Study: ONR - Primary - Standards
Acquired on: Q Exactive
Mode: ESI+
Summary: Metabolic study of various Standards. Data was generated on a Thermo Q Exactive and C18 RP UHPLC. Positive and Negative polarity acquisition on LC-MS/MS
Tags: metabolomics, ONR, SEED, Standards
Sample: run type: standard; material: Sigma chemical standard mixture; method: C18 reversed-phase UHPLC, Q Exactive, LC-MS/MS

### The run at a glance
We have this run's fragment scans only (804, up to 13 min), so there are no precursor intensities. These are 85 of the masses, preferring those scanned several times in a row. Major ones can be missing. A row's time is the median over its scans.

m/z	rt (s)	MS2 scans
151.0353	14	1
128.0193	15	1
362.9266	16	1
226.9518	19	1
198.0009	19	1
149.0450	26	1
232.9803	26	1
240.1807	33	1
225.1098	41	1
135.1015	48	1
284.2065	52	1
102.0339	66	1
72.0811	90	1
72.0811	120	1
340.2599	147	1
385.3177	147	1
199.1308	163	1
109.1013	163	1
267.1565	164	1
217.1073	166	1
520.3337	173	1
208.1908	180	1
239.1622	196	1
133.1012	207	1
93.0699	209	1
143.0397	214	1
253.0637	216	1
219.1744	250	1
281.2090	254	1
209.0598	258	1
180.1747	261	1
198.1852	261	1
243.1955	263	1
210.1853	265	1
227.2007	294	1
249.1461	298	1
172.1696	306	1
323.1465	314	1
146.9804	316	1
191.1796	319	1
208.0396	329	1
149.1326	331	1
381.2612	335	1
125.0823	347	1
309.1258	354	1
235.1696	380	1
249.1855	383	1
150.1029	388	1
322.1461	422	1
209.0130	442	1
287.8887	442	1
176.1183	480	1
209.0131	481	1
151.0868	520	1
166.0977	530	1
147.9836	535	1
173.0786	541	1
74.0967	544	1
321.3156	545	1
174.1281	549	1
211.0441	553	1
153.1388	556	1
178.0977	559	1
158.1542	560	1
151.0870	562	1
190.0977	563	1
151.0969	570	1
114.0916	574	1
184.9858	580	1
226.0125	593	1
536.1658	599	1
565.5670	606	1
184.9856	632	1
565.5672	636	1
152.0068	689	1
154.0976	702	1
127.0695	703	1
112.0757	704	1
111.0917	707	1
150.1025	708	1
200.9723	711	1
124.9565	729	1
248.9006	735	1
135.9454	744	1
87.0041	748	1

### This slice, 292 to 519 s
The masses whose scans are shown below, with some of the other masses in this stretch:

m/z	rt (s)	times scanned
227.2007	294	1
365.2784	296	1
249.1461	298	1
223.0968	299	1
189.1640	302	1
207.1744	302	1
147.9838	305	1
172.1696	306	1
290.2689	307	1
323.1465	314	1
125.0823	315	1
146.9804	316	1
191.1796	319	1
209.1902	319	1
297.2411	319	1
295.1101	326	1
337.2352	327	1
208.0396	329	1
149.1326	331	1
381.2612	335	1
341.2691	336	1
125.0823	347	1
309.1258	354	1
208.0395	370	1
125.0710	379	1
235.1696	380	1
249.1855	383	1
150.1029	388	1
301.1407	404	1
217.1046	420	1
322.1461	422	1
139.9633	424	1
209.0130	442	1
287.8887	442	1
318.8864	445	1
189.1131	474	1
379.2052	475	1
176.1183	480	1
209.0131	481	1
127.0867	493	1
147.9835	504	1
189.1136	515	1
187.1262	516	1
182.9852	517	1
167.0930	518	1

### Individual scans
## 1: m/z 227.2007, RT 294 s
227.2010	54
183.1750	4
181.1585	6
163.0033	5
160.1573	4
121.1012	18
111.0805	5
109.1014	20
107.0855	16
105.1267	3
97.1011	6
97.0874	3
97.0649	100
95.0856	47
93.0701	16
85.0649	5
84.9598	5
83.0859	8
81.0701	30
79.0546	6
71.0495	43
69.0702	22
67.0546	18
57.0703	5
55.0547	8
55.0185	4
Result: Likely formula C14H26O2 ([M+H]+, ion C14H27O2+). Confidence 0.82.
Peak formulas, by exact mass:
- 55.0185 C3H3O+
- 55.0547 C4H7+
- 57.0703 C4H9+
- 67.0546 C5H7+
- 69.0702 C5H9+
- 71.0495 C4H7O+
- 79.0546 C6H7+
- 81.0701 C6H9+
- 83.0859 C6H11+
- 85.0649 C5H9O+
- 93.0701 C7H9+
- 95.0856 C7H11+
- 97.0649 C6H9O+
- 97.1011 C7H13+
- 107.0855 C8H11+
- 109.1014 C8H13+
- 111.0805 C7H11O+
- 121.1012 C9H13+
- 181.1585 C12H21O+
- 227.2010 precursor
Ranked candidates for C14H26O2 [M+H]+:
- 6% oxacyclopentadecan-8-one, O=C1CCCCCCCOCCCCCC1
- 5% 14-hydroxytetradec-9-en-2-one, CC(=O)CCCCCCC=CCCCCO
- 4% tetradeca-5,9-diene-1,14-diol, OCCCCC=CCCC=CCCCCO
- 85% other

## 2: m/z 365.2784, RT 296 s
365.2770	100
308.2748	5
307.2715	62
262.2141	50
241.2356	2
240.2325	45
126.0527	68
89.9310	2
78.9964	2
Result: [M+Na]+ of C19H38N2O3: Lauramidopropyl betaine, CCCCCCCCCCCC(=O)NCCC[N+](C)(C)CC(=O)[O-], or an isomer much like it. Confidence 0.94. Likely class: Carboxylic acids and derivatives.
Peak formulas, by exact mass:
- 126.0527 C4H9NNaO2+
- 240.2325 C15H30NO+
- 262.2141 C15H29NNaO+
- 307.2715 C17H36N2NaO+
- 365.2770 precursor

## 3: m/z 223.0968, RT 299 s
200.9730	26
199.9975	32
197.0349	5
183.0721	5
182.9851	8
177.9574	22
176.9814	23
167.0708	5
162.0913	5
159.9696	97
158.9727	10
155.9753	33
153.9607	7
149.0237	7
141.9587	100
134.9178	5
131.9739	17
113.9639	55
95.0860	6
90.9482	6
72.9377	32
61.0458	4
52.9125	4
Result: Tentative composition C12H15O4+. Much of the strong signal is not assigned to this ion.

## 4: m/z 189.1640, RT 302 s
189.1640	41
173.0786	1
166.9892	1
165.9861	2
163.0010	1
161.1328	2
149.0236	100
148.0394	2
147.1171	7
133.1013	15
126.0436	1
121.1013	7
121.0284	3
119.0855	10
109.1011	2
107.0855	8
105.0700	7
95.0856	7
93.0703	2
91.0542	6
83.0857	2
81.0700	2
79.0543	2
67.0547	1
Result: The ion is C14H21+. Much of the strong signal is not assigned to this ion.

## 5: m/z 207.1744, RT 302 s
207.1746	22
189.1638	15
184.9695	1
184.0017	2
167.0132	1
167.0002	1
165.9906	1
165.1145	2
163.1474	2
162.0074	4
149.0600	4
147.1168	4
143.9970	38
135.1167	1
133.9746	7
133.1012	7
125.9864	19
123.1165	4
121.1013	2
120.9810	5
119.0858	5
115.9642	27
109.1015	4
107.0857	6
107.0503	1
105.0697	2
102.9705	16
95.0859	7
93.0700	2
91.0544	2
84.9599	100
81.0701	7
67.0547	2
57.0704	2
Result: The ion is C14H23O+. Much of the strong signal is not assigned to this ion.

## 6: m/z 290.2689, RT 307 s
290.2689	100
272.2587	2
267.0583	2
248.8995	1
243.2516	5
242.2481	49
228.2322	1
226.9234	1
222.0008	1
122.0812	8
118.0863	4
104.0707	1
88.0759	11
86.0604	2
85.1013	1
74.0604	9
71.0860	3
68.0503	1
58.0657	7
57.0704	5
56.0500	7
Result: The ion is C16H36NO3+. Confidence 0.99. Likely class: Organonitrogen compounds.
Peak formulas, by exact mass:
- 56.0500 C3H6N+
- 57.0704 C4H9+
- 58.0657 C3H8N+
- 71.0860 C5H11+
- 74.0604 C3H8NO+
- 86.0604 C4H8NO+
- 88.0759 C4H10NO+
- 118.0863 C5H12NO2+
- 122.0812 C4H12NO3+
- 242.2481 C15H32NO+
- 290.2689 precursor

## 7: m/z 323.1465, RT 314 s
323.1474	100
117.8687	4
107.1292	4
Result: Tentative composition C15H24NaO6+. A better scan would help confirm this.

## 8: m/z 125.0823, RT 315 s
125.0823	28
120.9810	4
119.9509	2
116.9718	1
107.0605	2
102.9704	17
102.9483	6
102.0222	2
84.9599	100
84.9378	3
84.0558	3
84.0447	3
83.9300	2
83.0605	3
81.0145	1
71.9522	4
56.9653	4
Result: Reads as inorganic or metal-containing ion. Confidence 0.80.

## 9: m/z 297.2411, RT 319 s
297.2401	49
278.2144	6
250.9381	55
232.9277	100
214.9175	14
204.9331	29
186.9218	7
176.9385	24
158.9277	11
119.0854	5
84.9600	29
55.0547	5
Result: Reads as inorganic or metal-containing ion. Confidence 0.80.

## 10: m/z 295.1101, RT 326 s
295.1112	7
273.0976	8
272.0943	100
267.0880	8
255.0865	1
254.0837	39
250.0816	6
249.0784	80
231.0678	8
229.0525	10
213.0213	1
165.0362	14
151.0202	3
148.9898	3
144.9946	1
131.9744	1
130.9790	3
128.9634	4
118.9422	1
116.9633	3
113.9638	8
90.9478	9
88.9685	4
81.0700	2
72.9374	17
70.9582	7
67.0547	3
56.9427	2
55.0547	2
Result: Probably not a sample metabolite as such: iron adduct ion, FeC13H23N2O2+. Confidence 0.70.

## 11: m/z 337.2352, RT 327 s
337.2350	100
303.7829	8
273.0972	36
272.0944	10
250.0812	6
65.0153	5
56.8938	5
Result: Tentative composition C18H34NaO4+.

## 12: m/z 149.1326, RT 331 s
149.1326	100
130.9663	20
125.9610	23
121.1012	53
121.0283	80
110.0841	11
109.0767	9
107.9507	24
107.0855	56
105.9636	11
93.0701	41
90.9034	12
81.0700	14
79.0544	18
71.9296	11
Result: The ion is C11H17+. A better scan would help confirm this.

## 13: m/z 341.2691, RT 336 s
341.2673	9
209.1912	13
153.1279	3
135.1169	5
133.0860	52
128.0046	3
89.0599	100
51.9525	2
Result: Likely formula C20H36O4 ([M+H]+, ion C20H37O4+). Confidence 0.84.
Peak formulas, by exact mass:
- 135.1169 C10H15+
- 209.1912 C14H25O+
- 341.2673 precursor

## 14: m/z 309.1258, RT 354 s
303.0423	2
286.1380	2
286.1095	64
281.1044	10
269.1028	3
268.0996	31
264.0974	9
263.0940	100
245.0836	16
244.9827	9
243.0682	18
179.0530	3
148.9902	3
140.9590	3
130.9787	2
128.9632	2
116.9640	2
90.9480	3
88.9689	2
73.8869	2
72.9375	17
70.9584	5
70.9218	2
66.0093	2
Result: Probably not a sample metabolite as such: iron adduct ion, FeC14H25N2O2+. Confidence 0.58.

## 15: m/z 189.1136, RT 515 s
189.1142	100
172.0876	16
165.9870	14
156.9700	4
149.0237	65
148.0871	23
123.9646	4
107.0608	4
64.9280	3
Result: The ion is C10H13N4+.

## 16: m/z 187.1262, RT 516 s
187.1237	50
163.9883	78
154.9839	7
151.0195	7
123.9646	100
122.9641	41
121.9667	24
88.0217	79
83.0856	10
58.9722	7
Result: Tentative composition C9H19N2S+. A better scan would help confirm this. Much of the strong signal is not assigned to this ion.

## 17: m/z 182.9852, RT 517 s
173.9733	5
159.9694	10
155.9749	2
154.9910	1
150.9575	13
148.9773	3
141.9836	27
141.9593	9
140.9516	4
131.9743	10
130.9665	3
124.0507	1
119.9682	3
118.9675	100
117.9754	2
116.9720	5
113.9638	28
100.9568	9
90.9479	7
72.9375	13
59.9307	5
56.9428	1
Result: Reads as inorganic or metal-containing ion. Confidence 0.80.

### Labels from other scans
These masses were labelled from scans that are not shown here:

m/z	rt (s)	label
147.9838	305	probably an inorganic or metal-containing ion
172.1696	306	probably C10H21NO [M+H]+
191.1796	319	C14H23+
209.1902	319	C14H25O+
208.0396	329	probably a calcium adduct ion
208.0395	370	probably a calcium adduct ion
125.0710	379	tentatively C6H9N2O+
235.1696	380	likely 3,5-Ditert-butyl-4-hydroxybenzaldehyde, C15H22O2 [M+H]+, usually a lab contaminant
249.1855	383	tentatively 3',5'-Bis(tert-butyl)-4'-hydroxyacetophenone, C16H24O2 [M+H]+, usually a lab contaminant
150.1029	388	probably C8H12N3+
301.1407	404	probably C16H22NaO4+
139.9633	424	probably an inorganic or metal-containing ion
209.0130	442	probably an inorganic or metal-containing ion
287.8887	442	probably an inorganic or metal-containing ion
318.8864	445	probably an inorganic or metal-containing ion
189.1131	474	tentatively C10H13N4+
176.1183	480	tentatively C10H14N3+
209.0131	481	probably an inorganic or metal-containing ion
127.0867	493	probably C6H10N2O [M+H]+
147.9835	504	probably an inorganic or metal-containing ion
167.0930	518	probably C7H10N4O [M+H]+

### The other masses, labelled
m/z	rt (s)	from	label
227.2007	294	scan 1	probably C14H26O2 [M+H]+
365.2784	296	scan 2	Lauramidopropyl betaine or an isomer, C19H38N2O3 [M+Na]+, usually a lab contaminant
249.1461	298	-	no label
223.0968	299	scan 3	tentatively C12H15O4+ (the spectrum may be mixed)
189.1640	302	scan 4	probably C14H21+ (the spectrum may be mixed)
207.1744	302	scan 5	probably C14H23O+ (the spectrum may be mixed)
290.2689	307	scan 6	C16H36NO3+
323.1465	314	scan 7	tentatively C15H24NaO6+
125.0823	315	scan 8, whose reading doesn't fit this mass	no label
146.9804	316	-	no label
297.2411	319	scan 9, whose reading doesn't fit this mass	no label
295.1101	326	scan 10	probably an iron adduct ion
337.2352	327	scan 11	tentatively C18H34NaO4+
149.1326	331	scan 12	probably C11H17+
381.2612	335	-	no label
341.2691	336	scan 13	probably C20H36O4 [M+H]+
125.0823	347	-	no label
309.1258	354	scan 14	probably an iron adduct ion
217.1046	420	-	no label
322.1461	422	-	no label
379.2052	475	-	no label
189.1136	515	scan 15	probably C10H13N4+
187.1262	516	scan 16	tentatively C9H19N2S+ (the spectrum may be mixed)
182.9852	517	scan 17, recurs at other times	probably an inorganic or metal-containing ion (perhaps background, or a peak's tail)